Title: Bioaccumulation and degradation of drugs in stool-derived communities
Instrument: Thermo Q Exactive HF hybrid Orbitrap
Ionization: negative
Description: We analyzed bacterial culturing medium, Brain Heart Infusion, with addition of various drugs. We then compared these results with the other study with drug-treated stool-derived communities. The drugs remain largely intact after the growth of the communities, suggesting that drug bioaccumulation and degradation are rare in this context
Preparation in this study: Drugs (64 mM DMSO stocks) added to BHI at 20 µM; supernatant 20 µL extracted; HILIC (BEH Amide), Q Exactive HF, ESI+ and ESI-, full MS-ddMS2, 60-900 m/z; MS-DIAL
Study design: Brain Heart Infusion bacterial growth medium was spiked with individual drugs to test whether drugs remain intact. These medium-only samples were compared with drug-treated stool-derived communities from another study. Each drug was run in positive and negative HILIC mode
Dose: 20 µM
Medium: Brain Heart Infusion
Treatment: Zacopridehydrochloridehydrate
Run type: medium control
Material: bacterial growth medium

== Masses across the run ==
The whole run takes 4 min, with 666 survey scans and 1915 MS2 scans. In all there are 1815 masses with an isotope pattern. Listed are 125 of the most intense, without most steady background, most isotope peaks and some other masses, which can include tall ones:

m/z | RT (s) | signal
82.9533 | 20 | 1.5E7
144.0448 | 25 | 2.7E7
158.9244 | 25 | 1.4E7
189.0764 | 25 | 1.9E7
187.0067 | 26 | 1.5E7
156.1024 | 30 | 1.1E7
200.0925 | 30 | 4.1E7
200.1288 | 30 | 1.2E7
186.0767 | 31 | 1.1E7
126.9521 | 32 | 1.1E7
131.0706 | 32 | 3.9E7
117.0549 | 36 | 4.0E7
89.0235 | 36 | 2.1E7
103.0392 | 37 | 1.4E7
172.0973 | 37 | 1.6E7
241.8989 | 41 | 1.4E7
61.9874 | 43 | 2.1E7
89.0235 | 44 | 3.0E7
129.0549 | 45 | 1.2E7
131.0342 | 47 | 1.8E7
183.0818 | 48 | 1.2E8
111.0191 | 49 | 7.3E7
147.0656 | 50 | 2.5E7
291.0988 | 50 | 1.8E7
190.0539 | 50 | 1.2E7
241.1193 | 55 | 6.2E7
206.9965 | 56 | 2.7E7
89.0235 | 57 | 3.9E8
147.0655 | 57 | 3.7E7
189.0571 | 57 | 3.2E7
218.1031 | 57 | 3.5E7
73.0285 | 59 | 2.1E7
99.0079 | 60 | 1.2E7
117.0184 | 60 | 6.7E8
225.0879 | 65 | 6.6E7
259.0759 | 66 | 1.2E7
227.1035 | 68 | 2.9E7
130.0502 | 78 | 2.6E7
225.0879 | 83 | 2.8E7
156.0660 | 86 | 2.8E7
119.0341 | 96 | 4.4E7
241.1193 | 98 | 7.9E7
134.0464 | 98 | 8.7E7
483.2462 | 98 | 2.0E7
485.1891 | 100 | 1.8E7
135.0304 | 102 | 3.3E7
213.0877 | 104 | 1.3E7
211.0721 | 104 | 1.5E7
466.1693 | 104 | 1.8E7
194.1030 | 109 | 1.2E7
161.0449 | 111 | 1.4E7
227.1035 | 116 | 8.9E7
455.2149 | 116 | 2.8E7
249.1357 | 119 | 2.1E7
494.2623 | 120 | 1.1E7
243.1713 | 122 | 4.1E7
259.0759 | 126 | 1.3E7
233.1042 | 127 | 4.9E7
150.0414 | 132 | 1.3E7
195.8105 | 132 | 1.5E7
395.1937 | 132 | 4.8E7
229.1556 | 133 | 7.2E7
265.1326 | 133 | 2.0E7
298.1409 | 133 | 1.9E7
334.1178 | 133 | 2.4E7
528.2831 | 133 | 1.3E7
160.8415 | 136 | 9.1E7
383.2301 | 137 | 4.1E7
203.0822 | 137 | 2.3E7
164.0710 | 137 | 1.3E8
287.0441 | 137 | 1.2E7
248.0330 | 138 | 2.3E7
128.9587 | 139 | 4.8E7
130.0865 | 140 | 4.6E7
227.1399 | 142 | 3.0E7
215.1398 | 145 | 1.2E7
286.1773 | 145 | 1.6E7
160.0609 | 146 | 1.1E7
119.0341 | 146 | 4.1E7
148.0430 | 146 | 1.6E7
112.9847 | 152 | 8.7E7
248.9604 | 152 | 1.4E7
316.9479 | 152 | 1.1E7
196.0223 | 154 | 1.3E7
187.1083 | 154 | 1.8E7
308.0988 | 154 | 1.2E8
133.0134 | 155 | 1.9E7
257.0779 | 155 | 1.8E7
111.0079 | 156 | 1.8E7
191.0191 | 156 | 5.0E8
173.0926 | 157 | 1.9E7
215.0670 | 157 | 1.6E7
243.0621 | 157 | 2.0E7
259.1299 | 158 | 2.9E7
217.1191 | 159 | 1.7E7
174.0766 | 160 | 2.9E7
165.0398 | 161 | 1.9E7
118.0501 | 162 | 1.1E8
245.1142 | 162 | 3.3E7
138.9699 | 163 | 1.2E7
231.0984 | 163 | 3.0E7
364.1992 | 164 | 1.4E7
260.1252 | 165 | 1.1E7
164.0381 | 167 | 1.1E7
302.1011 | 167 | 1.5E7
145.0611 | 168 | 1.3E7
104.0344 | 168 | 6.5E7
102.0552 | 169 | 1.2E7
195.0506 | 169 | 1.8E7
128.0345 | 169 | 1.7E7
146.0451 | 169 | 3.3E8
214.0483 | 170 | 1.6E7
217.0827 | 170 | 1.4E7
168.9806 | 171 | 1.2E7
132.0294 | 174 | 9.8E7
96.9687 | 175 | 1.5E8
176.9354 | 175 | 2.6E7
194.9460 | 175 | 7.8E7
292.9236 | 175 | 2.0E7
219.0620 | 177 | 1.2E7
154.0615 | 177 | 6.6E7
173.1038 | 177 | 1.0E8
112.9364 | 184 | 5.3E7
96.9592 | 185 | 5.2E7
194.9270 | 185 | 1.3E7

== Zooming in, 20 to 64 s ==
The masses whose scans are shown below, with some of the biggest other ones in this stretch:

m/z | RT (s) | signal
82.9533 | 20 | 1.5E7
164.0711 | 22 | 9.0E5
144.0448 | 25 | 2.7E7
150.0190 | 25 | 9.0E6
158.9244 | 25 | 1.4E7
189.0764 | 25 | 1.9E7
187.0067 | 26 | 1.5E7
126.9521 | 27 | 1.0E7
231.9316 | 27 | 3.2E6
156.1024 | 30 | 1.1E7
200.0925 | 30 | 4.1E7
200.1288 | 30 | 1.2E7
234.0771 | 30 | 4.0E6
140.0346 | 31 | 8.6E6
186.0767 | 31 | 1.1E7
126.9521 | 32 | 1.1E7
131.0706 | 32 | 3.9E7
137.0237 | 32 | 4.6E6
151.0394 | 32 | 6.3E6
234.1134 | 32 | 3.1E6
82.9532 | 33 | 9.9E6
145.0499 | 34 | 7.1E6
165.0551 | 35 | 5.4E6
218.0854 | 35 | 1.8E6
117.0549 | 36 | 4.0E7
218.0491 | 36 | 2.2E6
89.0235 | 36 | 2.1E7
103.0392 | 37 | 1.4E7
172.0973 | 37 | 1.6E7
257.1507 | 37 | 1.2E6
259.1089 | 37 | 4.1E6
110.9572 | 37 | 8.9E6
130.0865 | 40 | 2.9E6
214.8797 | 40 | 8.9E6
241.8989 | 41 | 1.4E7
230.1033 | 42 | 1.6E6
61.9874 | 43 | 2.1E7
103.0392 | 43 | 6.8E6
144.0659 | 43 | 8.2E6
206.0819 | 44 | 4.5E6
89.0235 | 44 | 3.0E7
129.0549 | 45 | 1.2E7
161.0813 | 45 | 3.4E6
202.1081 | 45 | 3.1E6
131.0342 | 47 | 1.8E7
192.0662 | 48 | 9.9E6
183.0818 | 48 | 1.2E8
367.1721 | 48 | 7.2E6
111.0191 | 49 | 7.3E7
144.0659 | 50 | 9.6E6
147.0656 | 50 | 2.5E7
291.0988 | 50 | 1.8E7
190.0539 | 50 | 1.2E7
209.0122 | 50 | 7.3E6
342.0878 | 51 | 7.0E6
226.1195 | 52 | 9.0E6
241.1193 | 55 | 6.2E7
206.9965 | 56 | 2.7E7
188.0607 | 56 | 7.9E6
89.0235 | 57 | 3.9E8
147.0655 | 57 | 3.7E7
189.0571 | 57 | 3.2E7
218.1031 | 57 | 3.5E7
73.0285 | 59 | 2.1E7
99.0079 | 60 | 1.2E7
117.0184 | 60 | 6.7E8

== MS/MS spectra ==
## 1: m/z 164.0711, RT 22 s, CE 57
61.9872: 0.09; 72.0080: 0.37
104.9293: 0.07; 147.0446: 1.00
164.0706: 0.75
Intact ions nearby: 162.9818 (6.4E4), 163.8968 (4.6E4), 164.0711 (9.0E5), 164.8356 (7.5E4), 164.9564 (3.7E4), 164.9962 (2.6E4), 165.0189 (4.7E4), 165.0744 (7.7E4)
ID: Best structure, with high confidence: Phenylalanine, NC(Cc1ccccc1)C(=O)O (C9H11NO2, [M-H]-). Class: Carboxylic acids and derivatives.
Peaks:
m/z 72.0080 C2H2NO2-
m/z 147.0446 C9H7O2-
m/z 164.0706 C9H10NO2- precursor
Candidates for C9H11NO2 [M-H]-, with the chance of each:
Phenylalanine, NC(Cc1ccccc1)C(=O)O, p=97%
other, p=3%

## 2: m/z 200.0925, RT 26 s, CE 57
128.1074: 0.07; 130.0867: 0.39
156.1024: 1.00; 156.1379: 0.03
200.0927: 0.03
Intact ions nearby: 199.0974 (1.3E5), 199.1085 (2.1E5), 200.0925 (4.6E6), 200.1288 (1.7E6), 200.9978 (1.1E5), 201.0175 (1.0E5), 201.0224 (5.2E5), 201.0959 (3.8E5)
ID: Ion C9H14NO4-, likely [M-H]- of C9H15NO4; structure open.
Peaks:
m/z 128.1074 C7H14NO-
m/z 130.0867 C6H12NO2-
m/z 156.1024 C8H14NO2-
m/z 200.0927 C9H14NO4- precursor
Candidates for C9H15NO4 [M-H]-, with the chance of each:
4-methyl-2-(2-oxopropanoylamino)pentanoic acid, CC(=O)C(=O)NC(CC(C)C)C(=O)O, p=10%
other, p=90%

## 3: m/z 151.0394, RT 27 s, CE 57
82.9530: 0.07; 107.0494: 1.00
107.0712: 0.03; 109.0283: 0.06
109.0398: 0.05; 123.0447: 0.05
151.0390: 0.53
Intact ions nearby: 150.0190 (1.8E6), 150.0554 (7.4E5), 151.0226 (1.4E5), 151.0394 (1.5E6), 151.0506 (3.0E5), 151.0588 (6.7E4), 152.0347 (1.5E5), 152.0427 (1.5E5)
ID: Ion C8H7O3-, likely [M-H]- of C8H8O3; structure open.
Peaks:
m/z 107.0494 C7H7O-
m/z 109.0283 C6H5O2-
m/z 123.0447 C7H7O2-
m/z 151.0390 C8H7O3- precursor
Candidates for C8H8O3 [M-H]-, with the chance of each:
4-hydroxyphenylacetic acid, O=C(O)Cc1ccc(O)cc1, p=19%
Mandelic acid, O=C(O)C(O)c1ccccc1, p=3%
other, p=78%

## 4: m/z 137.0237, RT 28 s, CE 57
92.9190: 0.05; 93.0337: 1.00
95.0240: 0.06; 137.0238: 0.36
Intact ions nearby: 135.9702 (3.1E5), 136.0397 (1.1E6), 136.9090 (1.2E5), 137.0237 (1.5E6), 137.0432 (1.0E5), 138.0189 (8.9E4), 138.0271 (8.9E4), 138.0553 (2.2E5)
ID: Ion C7H5O3-, likely [M-H]- of C7H6O3; structure open.
Peaks:
m/z 93.0337 C6H5O-
m/z 137.0238 C7H5O3- precursor
Candidates for C7H6O3 [M-H]-, with the chance of each:
Salicylic acid, O=C(O)c1ccccc1O, p=49%
4-Hydroxybenzoic acid, O=C(O)c1ccc(O)cc1, p=18%
other, p=33%

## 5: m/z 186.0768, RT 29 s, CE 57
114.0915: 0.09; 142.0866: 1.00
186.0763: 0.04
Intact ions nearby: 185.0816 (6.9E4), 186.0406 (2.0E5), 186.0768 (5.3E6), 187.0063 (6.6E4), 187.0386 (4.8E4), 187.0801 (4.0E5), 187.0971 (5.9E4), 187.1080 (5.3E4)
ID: Ion C8H12NO4-, likely [M-H]- of C8H13NO4; structure open.
Peaks:
m/z 114.0915 C6H12NO-
m/z 142.0866 C7H12NO2-
m/z 186.0763 C8H12NO4- precursor

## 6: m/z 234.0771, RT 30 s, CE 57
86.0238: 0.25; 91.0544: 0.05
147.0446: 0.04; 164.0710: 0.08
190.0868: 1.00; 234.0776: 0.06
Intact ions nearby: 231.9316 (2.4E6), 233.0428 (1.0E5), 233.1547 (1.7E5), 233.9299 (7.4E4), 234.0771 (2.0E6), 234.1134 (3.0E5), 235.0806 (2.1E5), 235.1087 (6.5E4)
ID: Ion C12H12NO4-, likely [M-H]- of C12H13NO4; structure open. Class: Carboxylic acids and derivatives.
Peaks:
m/z 86.0238 C3H4NO2-
m/z 91.0544 C7H7-
m/z 164.0710 C9H10NO2-
m/z 190.0868 C11H12NO2-
m/z 234.0776 C12H12NO4- precursor
Candidates for C12H13NO4 [M-H]-, with the chance of each:
2-(2-oxopropanoylamino)-3-phenylpropanoic acid, CC(=O)C(=O)NC(Cc1ccccc1)C(=O)O, p=29%
2-[[(2S)-oxirane-2-carbonyl]amino]-3-phenylpropanoic acid, O=C(O)C(Cc1ccccc1)NC(=O)C1CO1, p=5%
2-(2-carboxyethylideneamino)-3-phenylpropanoic acid, O=C(O)CC=NC(Cc1ccccc1)C(=O)O, p=4%
other, p=62%

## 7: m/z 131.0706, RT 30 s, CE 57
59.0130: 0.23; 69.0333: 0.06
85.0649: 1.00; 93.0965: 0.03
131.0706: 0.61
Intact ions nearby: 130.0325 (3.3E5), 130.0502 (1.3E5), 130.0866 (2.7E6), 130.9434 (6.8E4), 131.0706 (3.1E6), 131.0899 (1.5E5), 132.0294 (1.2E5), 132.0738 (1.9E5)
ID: Ion formula C6H11O3-; adduct and structure open.
Peaks:
m/z 59.0130 C2H3O2-
m/z 69.0333 C4H5O-
m/z 85.0649 C5H9O-
m/z 131.0706 C6H11O3- precursor

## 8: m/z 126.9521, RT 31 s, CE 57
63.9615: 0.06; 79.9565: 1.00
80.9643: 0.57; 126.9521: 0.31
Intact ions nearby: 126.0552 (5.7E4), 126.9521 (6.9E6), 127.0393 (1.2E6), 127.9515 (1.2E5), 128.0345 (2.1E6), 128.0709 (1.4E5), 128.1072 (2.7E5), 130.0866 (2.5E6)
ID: Ion CH3O3S2-, likely [M-H]- of CH4O3S2; structure open.
Peaks:
m/z 80.9643 HO3S-
m/z 126.9521 CH3O3S2- precursor
Candidates for CH4O3S2 [M-H]-, with the chance of each:
sulfanylmethanesulfonic acid, O=S(=O)(O)CS, p=38%
sulfosulfanylmethane, CSS(=O)(=O)O, p=37%
other, p=25%

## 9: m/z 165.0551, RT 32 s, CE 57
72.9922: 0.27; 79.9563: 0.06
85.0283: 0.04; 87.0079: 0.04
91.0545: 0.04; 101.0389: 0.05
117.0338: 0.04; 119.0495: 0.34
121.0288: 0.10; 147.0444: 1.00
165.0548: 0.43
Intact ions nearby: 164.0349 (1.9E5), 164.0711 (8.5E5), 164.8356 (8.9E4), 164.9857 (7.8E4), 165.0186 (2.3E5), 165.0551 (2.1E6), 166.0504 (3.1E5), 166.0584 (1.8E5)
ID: C9H10O3, seen as [M-H]-. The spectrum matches 3-phenyllactic acid, O=C(O)C(O)Cc1ccccc1 (MSI level 2). Stereochemistry is not determined. Class: Phenylpropanoids and polyketides / Phenylpropanoic acids.
Peaks:
m/z 72.9922 C2HO3-
m/z 91.0545 C7H7-
m/z 101.0389 C8H5-
m/z 117.0338 C8H5O-
m/z 119.0495 C8H7O-
m/z 147.0444 C9H7O2-
m/z 165.0548 C9H9O3- precursor

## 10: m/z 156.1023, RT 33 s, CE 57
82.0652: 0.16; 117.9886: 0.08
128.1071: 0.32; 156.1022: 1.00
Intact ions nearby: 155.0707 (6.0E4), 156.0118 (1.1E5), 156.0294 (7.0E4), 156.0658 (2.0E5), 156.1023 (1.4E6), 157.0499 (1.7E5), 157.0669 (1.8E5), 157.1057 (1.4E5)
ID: Ion formula C8H14NO2-; adduct and structure open.
Peaks:
m/z 82.0652 C5H8N-
m/z 128.1071 C7H14NO-
m/z 156.1022 C8H14NO2- precursor

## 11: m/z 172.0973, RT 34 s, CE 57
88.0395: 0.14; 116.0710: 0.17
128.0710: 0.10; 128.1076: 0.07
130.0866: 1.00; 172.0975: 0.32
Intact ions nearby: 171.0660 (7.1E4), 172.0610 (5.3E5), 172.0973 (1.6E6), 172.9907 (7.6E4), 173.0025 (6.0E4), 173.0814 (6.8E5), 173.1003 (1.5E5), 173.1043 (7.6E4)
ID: Ion C8H14NO3-, likely [M-H]- of C8H15NO3; structure open. Class: Carboxylic acids and derivatives.
Peaks:
m/z 88.0395 C3H6NO2-
m/z 116.0710 C5H10NO2-
m/z 128.0710 C6H10NO2-
m/z 128.1076 C7H14NO-
m/z 130.0866 C6H12NO2-
m/z 172.0975 C8H14NO3- precursor
Candidates for C8H15NO3 [M-H]-, with the chance of each:
N-acetyl-l-leucine, CC(=O)NC(CC(C)C)C(=O)O, p=44%
N-Acetyl-allo-isoleucine, CCC(C)C(NC(C)=O)C(=O)O, p=8%
other, p=48%

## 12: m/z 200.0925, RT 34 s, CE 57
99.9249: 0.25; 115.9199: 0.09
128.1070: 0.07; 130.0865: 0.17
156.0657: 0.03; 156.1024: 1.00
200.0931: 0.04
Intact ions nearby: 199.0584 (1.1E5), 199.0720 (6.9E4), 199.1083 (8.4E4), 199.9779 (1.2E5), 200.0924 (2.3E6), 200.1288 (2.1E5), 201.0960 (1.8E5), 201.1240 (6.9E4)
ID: Ion C9H14NO4-, likely [M-H]- of C9H15NO4; structure open.
Peaks:
m/z 128.1070 C7H14NO-
m/z 130.0865 C6H12NO2-
m/z 156.1024 C8H14NO2-
m/z 200.0931 C9H14NO4- precursor

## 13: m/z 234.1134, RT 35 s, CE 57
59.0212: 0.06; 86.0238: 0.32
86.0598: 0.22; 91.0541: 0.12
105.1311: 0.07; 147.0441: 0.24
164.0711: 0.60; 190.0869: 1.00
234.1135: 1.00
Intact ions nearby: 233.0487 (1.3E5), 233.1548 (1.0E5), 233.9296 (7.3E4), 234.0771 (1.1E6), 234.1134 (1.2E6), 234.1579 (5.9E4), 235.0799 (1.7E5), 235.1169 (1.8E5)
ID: Ion formula C13H16NO3-; adduct and structure open. Class: Carboxylic acids and derivatives.
Peaks:
m/z 86.0238 C3H4NO2-
m/z 86.0598 C4H8NO-
m/z 91.0541 C7H7-
m/z 147.0441 C9H7O2-
m/z 164.0711 C9H10NO2-
m/z 190.0869 C11H12NO2-
m/z 234.1135 C13H16NO3- precursor

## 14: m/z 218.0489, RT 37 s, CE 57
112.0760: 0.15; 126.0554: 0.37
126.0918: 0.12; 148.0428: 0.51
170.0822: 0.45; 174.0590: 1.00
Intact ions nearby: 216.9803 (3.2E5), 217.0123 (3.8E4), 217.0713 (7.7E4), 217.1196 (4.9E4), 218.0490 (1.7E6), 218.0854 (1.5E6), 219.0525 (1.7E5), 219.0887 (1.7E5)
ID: Ion C8H12NO4S-, likely [M-H]- of C8H13NO4S; structure open. Class: Carboxylic acids and derivatives.
Peaks:
m/z 112.0760 C6H10NO-
m/z 126.0554 C6H8NO2-
m/z 126.0918 C7H12NO-
m/z 148.0428 C5H10NO2S-
m/z 170.0822 C8H12NO3-
m/z 174.0590 C7H12NO2S-
Candidates for C8H13NO4S [M-H]-, with the chance of each:
CSCCC(NC(=O)C(C)=O)C(=O)O (in silico), p=21%
other, p=79%

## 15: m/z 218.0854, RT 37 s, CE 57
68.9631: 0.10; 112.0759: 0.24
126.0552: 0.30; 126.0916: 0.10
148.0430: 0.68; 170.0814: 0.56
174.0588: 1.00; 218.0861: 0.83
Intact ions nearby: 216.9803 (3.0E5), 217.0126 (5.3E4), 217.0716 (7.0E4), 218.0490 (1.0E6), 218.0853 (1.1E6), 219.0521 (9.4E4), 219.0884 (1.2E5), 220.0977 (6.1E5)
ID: Ion C9H16NO3S-, likely [M-H]- of C9H17NO3S; structure open. Class: Carboxylic acids and derivatives.
Peaks:
m/z 112.0759 C6H10NO-
m/z 126.0552 C6H8NO2-
m/z 126.0916 C7H12NO-
m/z 148.0430 C5H10NO2S-
m/z 170.0814 C8H12NO3-
m/z 174.0588 C7H12NO2S-
m/z 218.0861 C9H16NO3S- precursor
Candidates for C9H17NO3S [M-H]-, with the chance of each:
Met-C4:0, CCCC(=O)NC(CCSC)C(=O)O, p=44%
2-(2-methylpropanoylamino)-4-methylsulfanylbutanoic acid, CSCCC(NC(=O)C(C)C)C(=O)O (in silico), p=5%
CSCCC(NC(C)CC=O)C(=O)O (in silico), p=4%
other, p=47%

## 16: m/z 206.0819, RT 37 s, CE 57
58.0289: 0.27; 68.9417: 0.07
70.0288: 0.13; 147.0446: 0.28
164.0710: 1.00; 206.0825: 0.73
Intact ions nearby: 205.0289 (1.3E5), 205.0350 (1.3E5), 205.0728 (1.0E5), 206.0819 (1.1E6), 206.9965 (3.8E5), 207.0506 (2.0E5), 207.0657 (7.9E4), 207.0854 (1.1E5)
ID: Ion formula C11H12NO3-; adduct and structure open. Class: Carboxylic acids and derivatives.
Peaks:
m/z 58.0289 C2H4NO-
m/z 70.0288 C3H4NO-
m/z 147.0446 C9H7O2-
m/z 164.0710 C9H10NO2-
m/z 206.0825 C11H12NO3- precursor

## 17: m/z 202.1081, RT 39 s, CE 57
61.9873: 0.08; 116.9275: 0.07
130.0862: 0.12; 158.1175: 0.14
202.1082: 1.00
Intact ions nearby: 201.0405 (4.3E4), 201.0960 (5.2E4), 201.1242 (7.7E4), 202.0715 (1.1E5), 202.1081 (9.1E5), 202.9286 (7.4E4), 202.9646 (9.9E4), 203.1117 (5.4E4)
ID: Ion formula C9H16NO4-; adduct and structure open. Class: Carboxylic acids and derivatives.
Peaks:
m/z 130.0862 C6H12NO2-
m/z 158.1175 C8H16NO2-
m/z 202.1082 C9H16NO4- precursor

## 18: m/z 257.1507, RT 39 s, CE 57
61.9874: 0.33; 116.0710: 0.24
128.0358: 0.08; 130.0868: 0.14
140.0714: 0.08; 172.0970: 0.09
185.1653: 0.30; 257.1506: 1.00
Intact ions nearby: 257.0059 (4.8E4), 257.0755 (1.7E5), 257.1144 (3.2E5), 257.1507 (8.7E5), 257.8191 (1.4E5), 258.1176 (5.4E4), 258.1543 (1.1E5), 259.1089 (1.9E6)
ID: Ion formula C12H21N2O4-; adduct and structure open. Class: Carboxylic acids and derivatives.
Peaks:
m/z 116.0710 C5H10NO2-
m/z 128.0358 C5H6NO3-
m/z 130.0868 C6H12NO2-
m/z 140.0714 C7H10NO2-
m/z 172.0970 C8H14NO3-
m/z 185.1653 C10H21N2O-
m/z 257.1506 C12H21N2O4- precursor

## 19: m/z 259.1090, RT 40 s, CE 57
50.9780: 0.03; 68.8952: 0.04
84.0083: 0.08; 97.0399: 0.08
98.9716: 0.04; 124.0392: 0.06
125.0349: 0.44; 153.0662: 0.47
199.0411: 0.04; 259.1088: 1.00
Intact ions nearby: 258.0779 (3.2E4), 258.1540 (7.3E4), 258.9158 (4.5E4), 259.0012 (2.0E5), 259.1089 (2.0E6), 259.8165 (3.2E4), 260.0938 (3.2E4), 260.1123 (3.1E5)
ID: Neutral formula C14H16N2O3 ([M-H]-); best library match cyclo(tyrosyl-prolyl), SMILES O=C1C(Cc2ccc(O)cc2)N=C(O)C2CCCN12. (Organic acids and derivatives > Carboxylic acids and derivatives).
Peaks:
m/z 84.0083 C3H2NO2-
m/z 97.0399 C4H5N2O-
m/z 124.0392 C6H6NO2-
m/z 125.0349 C5H5N2O2-
m/z 153.0662 C7H9N2O2-
m/z 259.1088 C14H15N2O3- precursor

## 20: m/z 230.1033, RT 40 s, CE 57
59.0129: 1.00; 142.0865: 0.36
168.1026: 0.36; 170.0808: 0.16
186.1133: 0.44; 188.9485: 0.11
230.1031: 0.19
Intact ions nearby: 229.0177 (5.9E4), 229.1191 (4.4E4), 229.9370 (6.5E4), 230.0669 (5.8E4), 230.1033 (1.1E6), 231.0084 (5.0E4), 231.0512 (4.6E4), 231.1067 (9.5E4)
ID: Ion formula C10H16NO5-; adduct and structure open.
Peaks:
m/z 59.0129 C2H3O2-
m/z 142.0865 C7H12NO2-
m/z 168.1026 C9H14NO2-
m/z 170.0808 C8H12NO3-
m/z 186.1133 C9H16NO3-
m/z 230.1031 C10H16NO5- precursor

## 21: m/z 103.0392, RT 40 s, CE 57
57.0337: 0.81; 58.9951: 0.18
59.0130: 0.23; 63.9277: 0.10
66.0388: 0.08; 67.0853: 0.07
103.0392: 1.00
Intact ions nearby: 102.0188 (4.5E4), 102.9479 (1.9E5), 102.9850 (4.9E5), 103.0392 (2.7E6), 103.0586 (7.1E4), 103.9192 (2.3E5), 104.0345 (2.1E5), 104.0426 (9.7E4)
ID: Ion formula C4H7O3-; adduct and structure open.
Peaks:
m/z 57.0337 C3H5O-
m/z 59.0130 C2H3O2-
m/z 103.0392 C4H7O3- precursor

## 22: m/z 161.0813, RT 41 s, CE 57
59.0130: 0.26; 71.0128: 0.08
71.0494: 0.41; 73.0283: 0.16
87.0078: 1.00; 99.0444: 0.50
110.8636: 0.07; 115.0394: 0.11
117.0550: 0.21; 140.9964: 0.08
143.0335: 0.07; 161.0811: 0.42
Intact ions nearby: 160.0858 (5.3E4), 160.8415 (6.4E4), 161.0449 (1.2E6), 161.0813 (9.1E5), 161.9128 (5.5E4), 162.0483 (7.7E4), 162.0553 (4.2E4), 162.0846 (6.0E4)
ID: Ion formula C7H13O4-; adduct and structure open.
Peaks:
m/z 59.0130 C2H3O2-
m/z 71.0128 C3H3O2-
m/z 71.0494 C4H7O-
m/z 73.0283 C3H5O2-
m/z 87.0078 C3H3O3-
m/z 99.0444 C5H7O2-
m/z 115.0394 C5H7O3-
m/z 117.0550 C5H9O3-
m/z 161.0811 C7H13O4- precursor

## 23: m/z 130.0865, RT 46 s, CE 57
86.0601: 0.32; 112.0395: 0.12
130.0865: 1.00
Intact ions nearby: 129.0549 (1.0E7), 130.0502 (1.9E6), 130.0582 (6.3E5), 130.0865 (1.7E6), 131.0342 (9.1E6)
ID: Ion C6H12NO2-, likely [M-H]- of C6H13NO2; structure open.
Peaks:
m/z 86.0601 C4H8NO-
m/z 130.0865 C6H12NO2- precursor
Candidates for C6H13NO2 [M-H]-, with the chance of each:
Leucine, CC(C)CC(N)C(=O)O, p=6%
Isoleucine, CCC(C)C(N)C(=O)O, p=4%
other, p=90%

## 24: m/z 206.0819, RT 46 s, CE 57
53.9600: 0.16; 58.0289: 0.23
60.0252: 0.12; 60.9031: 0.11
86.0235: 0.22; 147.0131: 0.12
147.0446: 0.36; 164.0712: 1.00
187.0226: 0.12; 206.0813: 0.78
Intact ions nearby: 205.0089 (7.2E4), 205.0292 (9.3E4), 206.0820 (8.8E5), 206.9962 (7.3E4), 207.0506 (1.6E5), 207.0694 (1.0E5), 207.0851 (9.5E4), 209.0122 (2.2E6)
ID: Ion formula C11H12NO3-; adduct and structure open.
Peaks:
m/z 58.0289 C2H4NO-
m/z 86.0235 C3H4NO2-
m/z 147.0446 C9H7O2-
m/z 164.0712 C9H10NO2-
m/z 206.0813 C11H12NO3- precursor

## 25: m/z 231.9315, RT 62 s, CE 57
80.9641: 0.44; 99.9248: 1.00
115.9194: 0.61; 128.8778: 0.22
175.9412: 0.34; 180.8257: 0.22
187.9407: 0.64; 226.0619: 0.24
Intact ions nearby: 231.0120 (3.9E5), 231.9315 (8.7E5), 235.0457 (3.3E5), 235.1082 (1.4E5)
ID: Reads as inorganic or metal-containing ion.

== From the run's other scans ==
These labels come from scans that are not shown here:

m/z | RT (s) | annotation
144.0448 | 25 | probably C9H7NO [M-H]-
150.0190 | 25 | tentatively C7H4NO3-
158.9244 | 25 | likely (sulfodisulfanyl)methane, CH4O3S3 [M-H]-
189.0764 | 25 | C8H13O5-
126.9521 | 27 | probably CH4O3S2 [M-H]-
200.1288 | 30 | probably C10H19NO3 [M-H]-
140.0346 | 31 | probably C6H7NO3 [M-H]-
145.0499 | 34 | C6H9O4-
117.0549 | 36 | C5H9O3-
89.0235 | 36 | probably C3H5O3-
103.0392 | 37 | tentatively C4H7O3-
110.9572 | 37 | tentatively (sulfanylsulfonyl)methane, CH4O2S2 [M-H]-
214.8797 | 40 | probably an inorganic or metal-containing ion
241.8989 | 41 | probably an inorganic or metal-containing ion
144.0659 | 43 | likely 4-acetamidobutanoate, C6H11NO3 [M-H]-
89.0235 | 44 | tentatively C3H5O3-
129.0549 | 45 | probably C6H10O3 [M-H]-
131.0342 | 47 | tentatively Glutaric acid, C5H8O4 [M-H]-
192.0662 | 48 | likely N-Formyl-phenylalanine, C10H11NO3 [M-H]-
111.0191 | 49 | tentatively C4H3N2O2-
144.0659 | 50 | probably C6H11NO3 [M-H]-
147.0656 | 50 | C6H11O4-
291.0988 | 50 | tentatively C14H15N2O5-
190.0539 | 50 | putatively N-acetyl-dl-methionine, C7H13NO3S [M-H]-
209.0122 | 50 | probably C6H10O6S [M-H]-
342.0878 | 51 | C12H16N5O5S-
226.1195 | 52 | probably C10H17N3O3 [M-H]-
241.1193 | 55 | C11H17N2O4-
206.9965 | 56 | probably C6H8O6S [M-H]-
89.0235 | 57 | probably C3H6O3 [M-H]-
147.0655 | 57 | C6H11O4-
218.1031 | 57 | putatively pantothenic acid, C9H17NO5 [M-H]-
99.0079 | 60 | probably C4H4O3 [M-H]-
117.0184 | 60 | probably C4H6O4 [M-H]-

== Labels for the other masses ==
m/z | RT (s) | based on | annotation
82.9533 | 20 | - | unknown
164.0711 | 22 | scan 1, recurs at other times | Phenylalanine, C9H11NO2 [M-H]- (perhaps background, or a peak's tail)
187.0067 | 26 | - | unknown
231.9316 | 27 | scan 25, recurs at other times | probably an inorganic or metal-containing ion (perhaps background, or a peak's tail)
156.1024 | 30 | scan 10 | C8H14NO2-
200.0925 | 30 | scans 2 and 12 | probably C9H15NO4 [M-H]-
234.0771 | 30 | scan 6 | probably C12H13NO4 [M-H]-
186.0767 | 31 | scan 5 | probably C8H13NO4 [M-H]-
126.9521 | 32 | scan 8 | probably CH4O3S2 [M-H]-
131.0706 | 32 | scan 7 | C6H11O3-
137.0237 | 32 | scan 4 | probably C7H6O3 [M-H]-
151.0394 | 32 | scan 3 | probably C8H8O3 [M-H]-
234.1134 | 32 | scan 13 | C13H16NO3-
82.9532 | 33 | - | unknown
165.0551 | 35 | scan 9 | putatively 3-phenyllactic acid, C9H10O3 [M-H]-
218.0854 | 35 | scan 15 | probably C9H17NO3S [M-H]-
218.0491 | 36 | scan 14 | probably C8H13NO4S [M-H]-
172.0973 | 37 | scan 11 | probably C8H15NO3 [M-H]-
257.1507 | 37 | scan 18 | C12H21N2O4-
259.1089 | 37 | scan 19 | putatively cyclo(tyrosyl-prolyl), C14H16N2O3 [M-H]-
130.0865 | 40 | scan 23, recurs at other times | probably C6H13NO2 [M-H]- (perhaps background, or a peak's tail)
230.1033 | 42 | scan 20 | C10H16NO5-
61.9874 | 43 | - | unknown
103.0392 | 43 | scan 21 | C4H7O3-
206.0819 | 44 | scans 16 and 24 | C11H12NO3-
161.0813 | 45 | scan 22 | C7H13O4-
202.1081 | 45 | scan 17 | C9H16NO4-
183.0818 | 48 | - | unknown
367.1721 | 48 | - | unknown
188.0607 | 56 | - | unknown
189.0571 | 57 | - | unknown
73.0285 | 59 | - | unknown